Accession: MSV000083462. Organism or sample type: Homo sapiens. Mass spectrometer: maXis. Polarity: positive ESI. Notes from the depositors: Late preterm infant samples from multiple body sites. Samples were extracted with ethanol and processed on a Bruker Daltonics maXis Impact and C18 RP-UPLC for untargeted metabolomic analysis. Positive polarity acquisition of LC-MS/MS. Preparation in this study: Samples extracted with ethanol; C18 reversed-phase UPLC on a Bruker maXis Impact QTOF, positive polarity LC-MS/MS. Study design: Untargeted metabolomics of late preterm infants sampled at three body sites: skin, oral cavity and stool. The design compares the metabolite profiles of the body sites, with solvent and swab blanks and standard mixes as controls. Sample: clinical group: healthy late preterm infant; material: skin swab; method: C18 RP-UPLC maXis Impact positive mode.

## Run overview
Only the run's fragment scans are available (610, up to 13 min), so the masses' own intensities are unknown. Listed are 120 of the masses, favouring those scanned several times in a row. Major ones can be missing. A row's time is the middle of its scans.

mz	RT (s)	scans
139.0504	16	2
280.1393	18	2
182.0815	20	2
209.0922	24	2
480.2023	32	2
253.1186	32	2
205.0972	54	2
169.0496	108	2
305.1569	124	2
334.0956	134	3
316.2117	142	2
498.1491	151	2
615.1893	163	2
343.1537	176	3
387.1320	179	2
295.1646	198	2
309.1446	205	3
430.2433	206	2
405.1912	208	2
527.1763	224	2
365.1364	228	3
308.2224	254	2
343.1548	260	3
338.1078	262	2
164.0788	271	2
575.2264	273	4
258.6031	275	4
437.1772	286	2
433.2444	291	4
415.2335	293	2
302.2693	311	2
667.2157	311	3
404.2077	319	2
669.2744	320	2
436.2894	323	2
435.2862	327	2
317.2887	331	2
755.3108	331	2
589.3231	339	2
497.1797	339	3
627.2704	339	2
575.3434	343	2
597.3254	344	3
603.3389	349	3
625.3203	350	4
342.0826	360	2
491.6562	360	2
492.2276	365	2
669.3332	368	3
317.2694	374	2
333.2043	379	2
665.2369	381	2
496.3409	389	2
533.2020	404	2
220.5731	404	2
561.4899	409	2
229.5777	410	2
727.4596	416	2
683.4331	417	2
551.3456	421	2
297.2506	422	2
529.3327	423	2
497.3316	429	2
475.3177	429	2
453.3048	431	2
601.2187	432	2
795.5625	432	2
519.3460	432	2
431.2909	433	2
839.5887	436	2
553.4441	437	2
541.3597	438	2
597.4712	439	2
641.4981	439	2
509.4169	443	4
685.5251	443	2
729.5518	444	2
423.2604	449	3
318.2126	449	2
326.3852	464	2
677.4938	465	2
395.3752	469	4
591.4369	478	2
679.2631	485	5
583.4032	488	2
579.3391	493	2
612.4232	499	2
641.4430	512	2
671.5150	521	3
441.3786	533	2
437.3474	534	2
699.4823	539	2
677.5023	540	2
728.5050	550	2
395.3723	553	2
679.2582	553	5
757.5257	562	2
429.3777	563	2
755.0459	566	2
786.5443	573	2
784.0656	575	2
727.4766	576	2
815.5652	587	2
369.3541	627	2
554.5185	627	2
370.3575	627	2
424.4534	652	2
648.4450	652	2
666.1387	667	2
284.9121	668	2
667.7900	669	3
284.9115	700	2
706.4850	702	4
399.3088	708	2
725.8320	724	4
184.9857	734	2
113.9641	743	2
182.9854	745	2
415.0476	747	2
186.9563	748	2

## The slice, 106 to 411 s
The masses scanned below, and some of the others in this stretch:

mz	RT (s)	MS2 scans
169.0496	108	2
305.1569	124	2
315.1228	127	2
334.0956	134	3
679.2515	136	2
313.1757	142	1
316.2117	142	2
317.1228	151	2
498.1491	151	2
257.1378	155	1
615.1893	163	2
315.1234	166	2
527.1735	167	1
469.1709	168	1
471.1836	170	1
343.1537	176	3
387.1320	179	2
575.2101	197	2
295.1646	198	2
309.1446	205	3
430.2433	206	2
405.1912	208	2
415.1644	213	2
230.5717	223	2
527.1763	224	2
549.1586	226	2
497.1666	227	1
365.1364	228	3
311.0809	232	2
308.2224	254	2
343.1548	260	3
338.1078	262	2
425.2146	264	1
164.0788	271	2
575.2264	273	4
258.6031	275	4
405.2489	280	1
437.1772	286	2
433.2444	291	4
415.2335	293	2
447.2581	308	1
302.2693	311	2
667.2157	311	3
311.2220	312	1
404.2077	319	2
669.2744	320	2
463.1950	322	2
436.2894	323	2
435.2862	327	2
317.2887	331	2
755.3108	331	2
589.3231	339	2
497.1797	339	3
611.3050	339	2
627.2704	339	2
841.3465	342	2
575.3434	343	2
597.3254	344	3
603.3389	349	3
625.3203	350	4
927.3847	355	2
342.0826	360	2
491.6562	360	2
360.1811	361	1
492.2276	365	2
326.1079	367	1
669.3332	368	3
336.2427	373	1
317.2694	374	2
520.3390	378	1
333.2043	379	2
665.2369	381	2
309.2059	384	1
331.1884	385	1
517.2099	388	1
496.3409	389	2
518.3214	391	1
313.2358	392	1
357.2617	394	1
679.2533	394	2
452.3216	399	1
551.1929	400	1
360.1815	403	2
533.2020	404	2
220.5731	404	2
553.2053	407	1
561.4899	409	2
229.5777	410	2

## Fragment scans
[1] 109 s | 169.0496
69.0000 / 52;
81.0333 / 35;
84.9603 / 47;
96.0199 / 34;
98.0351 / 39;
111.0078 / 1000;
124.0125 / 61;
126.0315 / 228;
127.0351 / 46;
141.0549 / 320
[M+H]+ of C8H8O4; best candidate, uncertain: 2,6-Dimethoxyquinone, COC1=CC(=O)C=C(OC)C1=O. Estimated probability 0.60.
Assigned peaks: 141.0549 C7H9O3+; 111.0078 C5H3O3+
Candidates for C8H8O4 [M+H]+, with the chance of each: 2,6-Dimethoxyquinone, COC1=CC(=O)C=C(OC)C1=O (60%); 2,5-Dimethoxy-1,4-benzoquinone, COC1=CC(=O)C(OC)=CC1=O (14%); 4,5-dimethoxycyclohexa-3,5-diene-1,2-dione, COC1=CC(=O)C(=O)C=C1OC (5%); 3,5-dimethoxycyclohexa-3,5-diene-1,2-dione, COC1=CC(=O)C(=O)C(OC)=C1 (4%); something else (17%)

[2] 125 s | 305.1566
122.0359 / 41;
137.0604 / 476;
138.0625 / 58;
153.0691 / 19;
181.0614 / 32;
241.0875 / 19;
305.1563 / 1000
Likely Hexaethylene glycol, OCCOCCOCCOCCOCCOCCO (C12H26O7, [M+Na]+). This ion alone may not settle the call. Estimated probability 0.80.
Assigned peaks: 305.1563 C12H26NaO7+ (precursor); 137.0604 C8H9O2+

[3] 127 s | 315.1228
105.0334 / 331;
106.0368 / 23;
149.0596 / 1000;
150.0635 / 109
[M+H]+ of C18H18O5; best candidate, uncertain: Diethylene glycol dibenzoate, O=C(OCCOCCOC(=O)c1ccccc1)c1ccccc1. Estimated probability 0.56.
Assigned peaks: 149.0596 C9H9O2+; 105.0334 C7H5O+
Candidates for C18H18O5 [M+H]+, with the chance of each: Diethylene glycol dibenzoate, O=C(OCCOCCOC(=O)c1ccccc1)c1ccccc1 (56%); something else (44%)

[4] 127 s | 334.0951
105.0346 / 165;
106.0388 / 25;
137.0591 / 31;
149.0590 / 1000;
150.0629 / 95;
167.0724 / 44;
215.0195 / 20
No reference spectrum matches. No formula scored well.

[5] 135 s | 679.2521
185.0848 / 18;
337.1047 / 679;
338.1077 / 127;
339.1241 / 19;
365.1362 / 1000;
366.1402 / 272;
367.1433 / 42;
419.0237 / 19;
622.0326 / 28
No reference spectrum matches. Candidate ion formulas, none certain: C40H39O10+, score 0.13.

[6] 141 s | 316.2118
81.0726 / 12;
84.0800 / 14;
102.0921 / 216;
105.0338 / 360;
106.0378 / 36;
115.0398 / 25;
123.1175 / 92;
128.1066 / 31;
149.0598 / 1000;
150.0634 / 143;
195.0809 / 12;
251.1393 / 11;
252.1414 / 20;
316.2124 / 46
C16H30NO5+; most likely C16H29NO5 as [M+H]+. No structure assigned. This scan alone may not settle the call. Estimated probability 0.85.
Assigned peaks: 316.2124 C16H30NO5+ (precursor); 149.0598 C9H9O2+; 123.1175 C9H15+; 105.0338 C7H5O+; 102.0921 C5H12NO+
Candidates for C16H29NO5 [M+H]+, with the chance of each: COC(=O)CCC(=O)OCCN1C(C)(C)CC(O)CC1(C)C (9%); CC1(C)CC(OC(=O)CCCC(=O)O)CC(C)(C)N1CCO (in silico) (3%); something else (88%)

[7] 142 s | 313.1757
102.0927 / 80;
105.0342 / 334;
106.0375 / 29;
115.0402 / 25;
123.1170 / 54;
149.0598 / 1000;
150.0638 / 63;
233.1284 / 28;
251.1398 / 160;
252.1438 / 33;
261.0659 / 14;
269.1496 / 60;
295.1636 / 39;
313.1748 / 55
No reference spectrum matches. Candidate ion formulas, none certain: C15H25N2O5+, score 0.59. Top candidate: [M+H]+ of C15H24N2O5. Under C15H25N2O5+: fragment formulas: 269.1496 C13H21N2O4+, 251.1398 C13H19N2O3+, 149.0598 C9H9O2+, 123.1170 C9H15+, 105.0342 C7H5O+, 102.0927 C5H12NO+.

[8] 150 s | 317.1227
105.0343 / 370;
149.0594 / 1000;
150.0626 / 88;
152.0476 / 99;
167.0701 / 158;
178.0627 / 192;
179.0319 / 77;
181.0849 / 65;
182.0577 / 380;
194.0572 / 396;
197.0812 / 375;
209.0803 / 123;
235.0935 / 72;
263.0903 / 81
Best ion formula, uncertain: C14H21O8+. The call may need more than this one scan. Estimated probability 0.68.
Assigned peaks: 263.0903 C14H15O5+; 209.0803 C11H13O4+; 197.0812 C10H13O4+; 181.0849 C10H13O3+; 167.0701 C9H11O3+; 149.0594 C9H9O2+; 105.0343 C7H5O+

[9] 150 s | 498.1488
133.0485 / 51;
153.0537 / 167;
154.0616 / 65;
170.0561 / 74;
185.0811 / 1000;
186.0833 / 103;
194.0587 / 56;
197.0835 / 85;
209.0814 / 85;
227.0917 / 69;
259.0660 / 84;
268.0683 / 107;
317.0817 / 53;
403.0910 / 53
Best ion formula, uncertain: C19H29N3NaO9S+. This ion alone may not settle the call. Estimated probability 0.63.
Assigned peaks: 259.0660 C11H15O5S+

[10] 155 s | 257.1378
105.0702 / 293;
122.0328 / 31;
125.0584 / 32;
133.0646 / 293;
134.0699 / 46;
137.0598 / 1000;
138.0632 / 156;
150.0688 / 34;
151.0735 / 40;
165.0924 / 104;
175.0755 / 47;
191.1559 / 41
[M+H]+ of C13H20O5; best candidate, uncertain: 2-[4-(3-Hydroxypropyl)-2-methoxyphenoxy]-1,3-propanediol, COc1cc(CCCO)ccc1OC(CO)CO. Estimated probability 0.62.
Assigned peaks: 175.0755 C11H11O2+; 165.0924 C10H13O2+; 137.0598 C8H9O2+; 133.0646 C9H9O+; 105.0702 C8H9+
Candidates for C13H20O5 [M+H]+, with the chance of each: 2-[4-(3-Hydroxypropyl)-2-methoxyphenoxy]-1,3-propanediol, COc1cc(CCCO)ccc1OC(CO)CO (62%); something else (38%)

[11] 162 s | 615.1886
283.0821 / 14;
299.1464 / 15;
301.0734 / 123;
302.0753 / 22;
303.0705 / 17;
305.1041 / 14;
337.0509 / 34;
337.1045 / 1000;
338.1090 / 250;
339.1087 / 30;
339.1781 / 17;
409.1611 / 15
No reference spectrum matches. Candidate ion formulas, none certain: C27H35O16+, score 0.22; C34H31O11+, score 0.11; C25H36NaO16+, score 0.10.

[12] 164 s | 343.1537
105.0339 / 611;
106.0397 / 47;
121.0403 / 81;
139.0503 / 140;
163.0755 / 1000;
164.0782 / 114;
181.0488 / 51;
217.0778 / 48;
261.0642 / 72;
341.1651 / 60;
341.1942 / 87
[M+H]+ of C20H22O5; best candidate, uncertain: Di(propylene glycol) dibenzoate, CC(COCC(C)OC(=O)c1ccccc1)OC(=O)c1ccccc1. This scan alone may not settle the call. Estimated probability 0.54.
Assigned peaks: 181.0488 C9H9O4+; 163.0755 C10H11O2+; 105.0339 C7H5O+
Candidates for C20H22O5 [M+H]+, with the chance of each: Di(propylene glycol) dibenzoate, CC(COCC(C)OC(=O)c1ccccc1)OC(=O)c1ccccc1 (54%); 3-(3-benzoyloxypropoxy)propyl benzoate, O=C(OCCCOCCCOC(=O)c1ccccc1)c1ccccc1 (14%); 2-(2-benzoyloxypropoxy)propyl benzoate, CC(COC(=O)c1ccccc1)OCC(C)OC(=O)c1ccccc1 (9%); 3-(2-benzoyloxypropoxy)propyl benzoate, CC(COCCCOC(=O)c1ccccc1)OC(=O)c1ccccc1 (6%); something else (17%)

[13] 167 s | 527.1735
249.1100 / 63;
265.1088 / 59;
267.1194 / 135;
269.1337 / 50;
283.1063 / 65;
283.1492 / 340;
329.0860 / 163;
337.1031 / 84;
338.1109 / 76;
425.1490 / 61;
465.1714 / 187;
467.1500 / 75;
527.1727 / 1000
C22H32NaO13+; most likely C22H32O13 as [M+Na]+. No structure assigned. This scan alone may not settle the call. Estimated probability 0.91.
Assigned peaks: 527.1727 C22H32NaO13+ (precursor); 467.1500 C20H28NaO11+; 465.1714 C21H30NaO10+; 425.1490 C20H25O10+; 337.1031 C9H21O13+; 283.1063 C10H19O9+; 249.1100 C12H18NaO4+
Candidates for C22H32O13 [M+Na]+, with the chance of each: COc1cc(CC(O)CO)ccc1OC1OC(COC(=O)CC(C)(O)CC(=O)O)C(O)C(O)C1O (in silico) (14%); something else (86%)

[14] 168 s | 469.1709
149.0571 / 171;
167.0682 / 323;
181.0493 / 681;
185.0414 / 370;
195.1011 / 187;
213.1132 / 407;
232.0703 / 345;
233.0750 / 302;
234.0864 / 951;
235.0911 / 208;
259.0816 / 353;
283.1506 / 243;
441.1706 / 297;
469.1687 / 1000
C20H30NaO11+; most likely C20H30O11 as [M+Na]+. No structure assigned. This scan alone may not settle the call. Estimated probability 0.81.
Assigned peaks: 469.1687 C20H30NaO11+ (precursor); 441.1706 C19H30NaO10+; 283.1506 C13H24NaO5+; 167.0682 C7H12NaO3+; 149.0571 C7H10NaO2+
Candidates for C20H30O11 [M+Na]+, with the chance of each: COc1cc(C=CCO)cc(OC)c1OC(CO)COC1OC(CO)C(O)C(O)C1O (33%); something else (67%)

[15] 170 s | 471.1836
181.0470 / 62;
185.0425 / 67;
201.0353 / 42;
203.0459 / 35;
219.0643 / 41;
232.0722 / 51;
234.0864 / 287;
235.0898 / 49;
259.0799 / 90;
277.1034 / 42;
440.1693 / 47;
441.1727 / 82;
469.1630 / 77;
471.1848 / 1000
C20H32NaO11+; most likely C20H32O11 as [M+Na]+. No structure assigned. This scan alone may not settle the call. Estimated probability 0.87.
Assigned peaks: 471.1848 C20H32NaO11+ (precursor); 441.1727 C19H30NaO10+; 277.1034 C13H18NaO5+; 185.0425 C6H10NaO5+; 181.0470 C7H10NaO4+
Candidates for C20H32O11 [M+Na]+, with the chance of each: COc1cc(OC(CO)COC2OC(CO)C(O)C(O)C2O)c(OC)cc1CCCO (25%); COc1cc(CCCO)cc(OC)c1OC(CO)COC1OC(CO)C(O)C(O)C1O (in silico) (11%); something else (64%)

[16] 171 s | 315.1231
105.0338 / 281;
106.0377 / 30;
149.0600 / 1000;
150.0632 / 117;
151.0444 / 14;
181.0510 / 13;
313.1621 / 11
[M+H]+ of C18H18O5; best candidate, uncertain: Diethylene glycol dibenzoate, O=C(OCCOCCOC(=O)c1ccccc1)c1ccccc1. Estimated probability 0.56.
Assigned peaks: 149.0600 C9H9O2+; 105.0338 C7H5O+
Candidates for C18H18O5 [M+H]+, with the chance of each: Diethylene glycol dibenzoate, O=C(OCCOCCOC(=O)c1ccccc1)c1ccccc1 (56%); something else (44%)

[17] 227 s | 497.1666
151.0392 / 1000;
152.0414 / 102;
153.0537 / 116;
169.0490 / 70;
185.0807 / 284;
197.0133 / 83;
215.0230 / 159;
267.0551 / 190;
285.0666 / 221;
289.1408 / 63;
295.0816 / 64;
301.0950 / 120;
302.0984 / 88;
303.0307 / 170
C23H29O12+; most likely C23H28O12 as [M+H]+. No structure assigned. Estimated probability 0.96.
Assigned peaks: 301.0950 C13H17O8+; 295.0816 C14H15O7+; 185.0807 C9H13O4+; 169.0490 C8H9O4+; 153.0537 C8H9O3+; 151.0392 C8H7O3+
Candidates for C23H28O12 [M+H]+, with the chance of each: COc1cc(C(=O)OCC2OC(Oc3cc(OC)c(OC)c(OC)c3)C(O)C(O)C2O)ccc1O (45%); something else (55%)

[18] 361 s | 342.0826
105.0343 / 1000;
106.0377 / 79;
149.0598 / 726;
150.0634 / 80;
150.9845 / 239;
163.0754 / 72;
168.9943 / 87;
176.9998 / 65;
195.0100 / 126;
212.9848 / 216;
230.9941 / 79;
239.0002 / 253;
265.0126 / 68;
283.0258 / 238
Likely calcium adduct ion: CaC17H19N2OCl+. Estimated probability 0.55.

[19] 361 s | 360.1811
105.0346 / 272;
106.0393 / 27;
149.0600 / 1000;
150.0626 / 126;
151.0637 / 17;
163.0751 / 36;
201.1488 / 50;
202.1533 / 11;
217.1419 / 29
The ion is C20H26NO5+. This scan alone may not settle the call. Estimated probability 0.95.
Assigned peaks: 201.1488 C11H21O3+; 149.0600 C9H9O2+; 105.0346 C7H5O+

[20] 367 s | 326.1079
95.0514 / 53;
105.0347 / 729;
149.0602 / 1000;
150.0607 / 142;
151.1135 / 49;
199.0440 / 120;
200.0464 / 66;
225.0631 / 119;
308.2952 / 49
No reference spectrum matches. Candidate ion formulas, none certain: C15H20NO5S+, score 0.20. Low-mass fragments fit 95.0514 C6H7O+.

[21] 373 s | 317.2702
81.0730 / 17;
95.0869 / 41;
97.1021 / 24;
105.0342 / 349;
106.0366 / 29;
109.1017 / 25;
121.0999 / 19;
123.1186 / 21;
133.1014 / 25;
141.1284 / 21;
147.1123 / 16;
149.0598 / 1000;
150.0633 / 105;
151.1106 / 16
C18H37O4+; most likely C18H36O4 as [M+H]+. No structure assigned.

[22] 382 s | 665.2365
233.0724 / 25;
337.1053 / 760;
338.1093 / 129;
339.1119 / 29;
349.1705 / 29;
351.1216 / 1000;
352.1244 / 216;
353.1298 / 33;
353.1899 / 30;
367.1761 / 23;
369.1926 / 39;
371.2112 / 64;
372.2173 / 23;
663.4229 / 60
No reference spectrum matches. Candidate ion formulas, none certain: C32H42O13P+, score 0.12.

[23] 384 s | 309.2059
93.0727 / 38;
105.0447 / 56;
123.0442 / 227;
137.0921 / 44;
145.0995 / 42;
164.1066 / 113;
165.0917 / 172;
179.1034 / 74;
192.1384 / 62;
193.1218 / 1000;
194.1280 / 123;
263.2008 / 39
C18H29O4+; most likely C18H28O4 as [M+H]+. No structure assigned. Estimated probability 0.78.
Assigned peaks: 193.1218 C12H17O2+; 165.0917 C10H13O2+; 123.0442 C7H7O2+

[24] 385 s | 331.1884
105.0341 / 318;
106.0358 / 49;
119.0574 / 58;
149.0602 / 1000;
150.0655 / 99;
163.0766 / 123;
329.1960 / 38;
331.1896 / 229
Elutes with scan 23, and together they fit one molecule, C18H28O4, as [M+H]+ there and [M+Na]+ here. [M+Na]+ of C18H28O4; best candidate, uncertain: 2-(2-heptoxyethoxy)ethyl benzoate, CCCCCCCOCCOCCOC(=O)c1ccccc1. Estimated probability 0.58.
Assigned peaks: 331.1896 C18H28NaO4+ (precursor); 163.0766 C10H11O2+; 149.0602 C9H9O2+; 105.0341 C7H5O+
Candidates for C18H28O4 [M+Na]+, with the chance of each: 2-(2-heptoxyethoxy)ethyl benzoate, CCCCCCCOCCOCCOC(=O)c1ccccc1 (58%); something else (42%)

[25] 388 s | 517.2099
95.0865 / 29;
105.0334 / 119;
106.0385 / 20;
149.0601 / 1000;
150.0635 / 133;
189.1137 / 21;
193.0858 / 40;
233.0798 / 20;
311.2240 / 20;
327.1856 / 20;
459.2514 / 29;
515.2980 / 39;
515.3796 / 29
Best ion formula, uncertain: C27H33O10+. Estimated probability 0.90.
Assigned peaks: 193.0858 C11H13O3+; 149.0601 C9H9O2+; 105.0334 C7H5O+
Candidates for C27H32O10 [M+H]+, with the chance of each: O=C(CCCC(=O)OCCOCCOC(=O)c1ccccc1)OCCOCCOC(=O)c1ccccc1 (in silico) (15%); CC(C)(C(=O)OCCOCCOC(=O)c1ccccc1)C(=O)OCCOCCOC(=O)c1ccccc1 (in silico) (3%); something else (82%)

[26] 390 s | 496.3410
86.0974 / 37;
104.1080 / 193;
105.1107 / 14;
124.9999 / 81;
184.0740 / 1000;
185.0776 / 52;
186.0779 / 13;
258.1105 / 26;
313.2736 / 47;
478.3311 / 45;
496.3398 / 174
Fragments are those of a lysophosphatidylcholine. Mass fits LPC 16:0, C24H50NO7P, as [M+H]+.
Assigned peaks: 496.3398 C24H51NO7P+ (precursor); 478.3311 C24H49NO6P+; 313.2736 C19H37O3+; 184.0740 C5H15NO4P+; 124.9999 C2H6O4P+; 104.1080 C5H14NO+

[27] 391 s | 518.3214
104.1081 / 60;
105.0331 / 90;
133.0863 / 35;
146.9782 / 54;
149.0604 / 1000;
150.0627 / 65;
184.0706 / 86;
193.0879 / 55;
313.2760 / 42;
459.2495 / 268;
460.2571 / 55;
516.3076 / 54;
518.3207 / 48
Elutes with scan 26, and together they fit one molecule, C24H50NO7P, as [M+H]+ there and [M+Na]+ here. Likely the lipid LPC 16:0 (C24H50NO7P, [M+Na]+). Estimated probability 0.81.
Assigned peaks: 518.3207 C24H50NNaO7P+ (precursor); 459.2495 C21H41NaO7P+; 313.2760 C19H37O3+; 193.0879 C11H13O3+; 149.0604 C9H9O2+; 104.1081 C5H14NO+

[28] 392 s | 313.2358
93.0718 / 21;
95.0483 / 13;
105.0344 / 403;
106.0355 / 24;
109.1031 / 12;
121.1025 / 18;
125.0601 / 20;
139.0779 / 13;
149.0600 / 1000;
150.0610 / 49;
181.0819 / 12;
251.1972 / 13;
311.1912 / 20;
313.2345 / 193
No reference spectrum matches. Candidate ion formulas, none certain: C16H34NaO4+, score 0.09.

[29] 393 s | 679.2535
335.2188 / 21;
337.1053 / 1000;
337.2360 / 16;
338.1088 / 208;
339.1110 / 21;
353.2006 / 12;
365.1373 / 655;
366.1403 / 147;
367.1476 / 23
C38H40NaO10+; most likely C19H20O5 as [2M+Na]+. No structure assigned. This ion alone may not settle the call. Estimated probability 0.72.

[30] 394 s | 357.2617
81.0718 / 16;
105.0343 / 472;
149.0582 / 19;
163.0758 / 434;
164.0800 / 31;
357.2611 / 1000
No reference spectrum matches. No formula scored well.

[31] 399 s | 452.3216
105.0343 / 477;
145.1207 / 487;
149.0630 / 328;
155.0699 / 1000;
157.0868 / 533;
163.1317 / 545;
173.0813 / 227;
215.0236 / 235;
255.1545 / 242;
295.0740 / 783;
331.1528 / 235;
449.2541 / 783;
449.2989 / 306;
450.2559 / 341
Likely Bis[2-(2-butoxyethoxy)ethyl] hexandioate, CCCCOCCOCCOC(=O)CCCCC(=O)OCCOCCOCCCC or a close isomer (C22H42O8, [M+NH4]+). Some main peaks are unassigned, so the spectrum may be mixed.

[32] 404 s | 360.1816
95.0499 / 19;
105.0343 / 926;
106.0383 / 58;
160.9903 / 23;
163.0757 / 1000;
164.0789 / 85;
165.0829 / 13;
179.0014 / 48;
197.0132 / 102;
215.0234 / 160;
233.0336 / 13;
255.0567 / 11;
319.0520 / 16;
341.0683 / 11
[M+NH4]+ of C20H22O5; best candidate, uncertain: Di(propylene glycol) dibenzoate, CC(COCC(C)OC(=O)c1ccccc1)OC(=O)c1ccccc1. Estimated probability 0.62.
Assigned peaks: 163.0757 C10H11O2+; 105.0343 C7H5O+
Candidates for C20H22O5 [M+NH4]+, with the chance of each: Di(propylene glycol) dibenzoate, CC(COCC(C)OC(=O)c1ccccc1)OC(=O)c1ccccc1 (62%); 2-(2-benzoyloxypropoxy)propyl benzoate, CC(COC(=O)c1ccccc1)OCC(C)OC(=O)c1ccccc1 (14%); 2-(1-benzoyloxypropan-2-yloxy)propyl benzoate, CC(COC(=O)c1ccccc1)OC(C)COC(=O)c1ccccc1 (6%); 3-(3-benzoyloxypropoxy)propyl benzoate, O=C(OCCCOCCCOC(=O)c1ccccc1)c1ccccc1 (4%); something else (14%)

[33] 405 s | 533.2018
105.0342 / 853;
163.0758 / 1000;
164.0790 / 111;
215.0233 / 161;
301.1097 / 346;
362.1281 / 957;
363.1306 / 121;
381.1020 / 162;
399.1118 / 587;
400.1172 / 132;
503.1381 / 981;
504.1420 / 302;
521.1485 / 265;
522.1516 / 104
Best ion formula, uncertain: C26H26FN8O4+. The call may need more than this one scan. Estimated probability 0.63.
Candidates for C26H25FN8O4 [M+H]+, with the chance of each: C#CCN(Cc1cc2c(=O)[nH]c(C)nc2cc1C)c1ccc(C(=O)NC(CCc2nn[nH]n2)C(=O)O)c(F)c1 (43%); something else (57%)

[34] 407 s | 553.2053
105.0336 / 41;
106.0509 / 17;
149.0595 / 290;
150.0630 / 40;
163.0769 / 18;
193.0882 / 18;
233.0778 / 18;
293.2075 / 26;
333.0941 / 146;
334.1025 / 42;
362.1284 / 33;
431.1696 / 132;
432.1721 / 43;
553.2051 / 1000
Best ion formula, uncertain: C28H34NaO10+. This scan alone may not settle the call. Estimated probability 0.73.
Assigned peaks: 553.2051 C28H34NaO10+ (precursor); 333.0941 C15H18NaO7+; 233.0778 C11H14NaO4+; 193.0882 C11H13O3+; 163.0769 C10H11O2+; 105.0336 C7H5O+

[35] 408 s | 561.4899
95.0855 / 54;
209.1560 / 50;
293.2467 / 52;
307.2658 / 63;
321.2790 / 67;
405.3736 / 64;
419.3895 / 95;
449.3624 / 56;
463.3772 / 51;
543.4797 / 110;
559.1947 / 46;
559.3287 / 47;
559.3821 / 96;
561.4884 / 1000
Best ion formula, uncertain: C36H65O4+. Estimated probability 0.76.
Assigned peaks: 561.4884 C36H65O4+ (precursor); 543.4797 C36H63O3+; 463.3772 C29H51O4+; 449.3624 C28H49O4+; 419.3895 C28H51O2+; 405.3736 C27H49O2+; 321.2790 C21H37O2+; 307.2658 C20H35O2+; 293.2467 C19H33O2+; 209.1560 C13H21O2+; 95.0855 C7H11+

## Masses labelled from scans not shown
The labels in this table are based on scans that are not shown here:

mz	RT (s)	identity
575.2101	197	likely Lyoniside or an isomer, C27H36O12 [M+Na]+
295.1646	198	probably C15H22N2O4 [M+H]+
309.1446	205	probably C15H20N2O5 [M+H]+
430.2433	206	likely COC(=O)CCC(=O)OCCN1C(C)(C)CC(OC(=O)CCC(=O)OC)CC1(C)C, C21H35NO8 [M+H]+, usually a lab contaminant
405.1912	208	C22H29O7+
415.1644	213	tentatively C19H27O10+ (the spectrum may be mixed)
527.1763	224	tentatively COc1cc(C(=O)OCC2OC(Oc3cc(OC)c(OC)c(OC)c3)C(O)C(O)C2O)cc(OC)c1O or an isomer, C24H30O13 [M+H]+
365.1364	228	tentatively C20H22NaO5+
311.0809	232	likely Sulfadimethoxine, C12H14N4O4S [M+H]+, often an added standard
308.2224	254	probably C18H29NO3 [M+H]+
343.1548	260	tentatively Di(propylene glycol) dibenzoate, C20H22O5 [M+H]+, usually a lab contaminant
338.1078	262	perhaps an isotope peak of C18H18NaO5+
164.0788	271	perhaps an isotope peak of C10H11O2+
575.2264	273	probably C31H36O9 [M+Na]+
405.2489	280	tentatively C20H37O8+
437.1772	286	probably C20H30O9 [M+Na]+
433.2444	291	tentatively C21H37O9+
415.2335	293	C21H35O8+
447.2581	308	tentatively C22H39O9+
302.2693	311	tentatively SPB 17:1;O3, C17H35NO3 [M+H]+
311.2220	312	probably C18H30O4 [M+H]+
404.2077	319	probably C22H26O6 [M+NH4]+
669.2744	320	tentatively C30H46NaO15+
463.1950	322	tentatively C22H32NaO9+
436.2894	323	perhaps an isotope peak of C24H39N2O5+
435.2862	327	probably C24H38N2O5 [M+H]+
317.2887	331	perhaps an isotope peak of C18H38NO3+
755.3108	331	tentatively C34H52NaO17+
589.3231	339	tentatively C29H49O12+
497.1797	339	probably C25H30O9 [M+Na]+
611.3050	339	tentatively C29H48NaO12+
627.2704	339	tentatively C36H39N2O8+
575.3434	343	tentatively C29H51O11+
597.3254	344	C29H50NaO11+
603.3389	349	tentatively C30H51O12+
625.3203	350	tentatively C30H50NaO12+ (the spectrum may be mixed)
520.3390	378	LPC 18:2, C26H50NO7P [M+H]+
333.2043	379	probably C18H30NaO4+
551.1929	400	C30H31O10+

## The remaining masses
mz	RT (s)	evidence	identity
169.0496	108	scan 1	tentatively 2,6-Dimethoxyquinone, C8H8O4 [M+H]+
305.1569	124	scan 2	likely Hexaethylene glycol, C12H26O7 [M+Na]+, usually a lab contaminant
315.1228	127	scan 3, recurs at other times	tentatively Diethylene glycol dibenzoate, C18H18O5 [M+H]+, usually a lab contaminant (perhaps background, or a peak's tail)
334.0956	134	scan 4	not assigned
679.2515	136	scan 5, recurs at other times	not assigned (perhaps background, or a peak's tail)
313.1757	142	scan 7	not assigned
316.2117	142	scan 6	probably C16H29NO5 [M+H]+
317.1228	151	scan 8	tentatively C14H21O8+
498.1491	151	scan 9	tentatively C19H29N3NaO9S+
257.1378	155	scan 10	tentatively 2-[4-(3-Hydroxypropyl)-2-methoxyphenoxy]-1,3-propanediol, C13H20O5 [M+H]+
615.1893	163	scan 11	not assigned
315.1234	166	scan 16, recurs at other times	tentatively Diethylene glycol dibenzoate, C18H18O5 [M+H]+, usually a lab contaminant (perhaps background, or a peak's tail)
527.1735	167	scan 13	probably C22H32O13 [M+Na]+
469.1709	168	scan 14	probably C20H30O11 [M+Na]+
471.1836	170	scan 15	probably C20H32O11 [M+Na]+
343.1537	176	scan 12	tentatively Di(propylene glycol) dibenzoate, C20H22O5 [M+H]+, usually a lab contaminant
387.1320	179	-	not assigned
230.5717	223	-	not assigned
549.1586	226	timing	probably [M+Na]+ of the molecule that gives 527.1763 (C24H30O13)
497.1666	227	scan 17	probably C23H28O12 [M+H]+
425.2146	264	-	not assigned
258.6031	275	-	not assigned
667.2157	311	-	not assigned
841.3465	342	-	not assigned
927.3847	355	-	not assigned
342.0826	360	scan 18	probably a calcium adduct ion
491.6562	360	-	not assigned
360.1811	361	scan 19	probably C20H26NO5+
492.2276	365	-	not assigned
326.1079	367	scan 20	not assigned
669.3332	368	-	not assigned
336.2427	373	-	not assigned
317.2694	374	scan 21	probably C18H36O4 [M+H]+
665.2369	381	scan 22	not assigned
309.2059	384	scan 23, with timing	probably [M+H]+ of the molecule that gives 331.1884 (tentatively 2-(2-heptoxyethoxy)ethyl benzoate), usually a lab contaminant
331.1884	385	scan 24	tentatively 2-(2-heptoxyethoxy)ethyl benzoate, C18H28O4 [M+Na]+, usually a lab contaminant
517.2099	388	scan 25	tentatively C27H33O10+
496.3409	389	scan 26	LPC 16:0, C24H50NO7P [M+H]+
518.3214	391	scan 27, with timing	probably [M+Na]+ of the molecule that gives 496.3409 (LPC 16:0)
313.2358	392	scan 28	not assigned
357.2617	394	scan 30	not assigned
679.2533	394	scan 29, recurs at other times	probably C19H20O5 [2M+Na]+ (perhaps background, or a peak's tail)
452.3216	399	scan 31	likely Bis[2-(2-butoxyethoxy)ethyl] hexandioate or an isomer, C22H42O8 [M+NH4]+ (the spectrum may be mixed), usually a lab contaminant
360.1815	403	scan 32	tentatively Di(propylene glycol) dibenzoate, C20H22O5 [M+NH4]+, usually a lab contaminant
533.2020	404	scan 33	tentatively C26H26FN8O4+
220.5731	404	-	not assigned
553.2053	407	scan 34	tentatively C28H34NaO10+
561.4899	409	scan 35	tentatively C36H65O4+
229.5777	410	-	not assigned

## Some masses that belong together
- At 224 s, 2 masses probably come from one molecule, tentatively COc1cc(C(=O)OCC2OC(Oc3cc(OC)c(OC)c(OC)c3)C(O)C(O)C2O)cc(OC)c1O or an isomer (C24H30O13): 527.1763 [M+H]+ and 549.1586 [M+Na]+.
- At 385 s, 2 masses probably come from one molecule, tentatively 2-(2-heptoxyethoxy)ethyl benzoate (C18H28O4), usually a lab contaminant: 331.1884 [M+Na]+ and 309.2059 [M+H]+.
- At 389 s, 2 masses probably come from one molecule, LPC 16:0 (C24H50NO7P): 496.3409 [M+H]+ and 518.3214 [M+Na]+.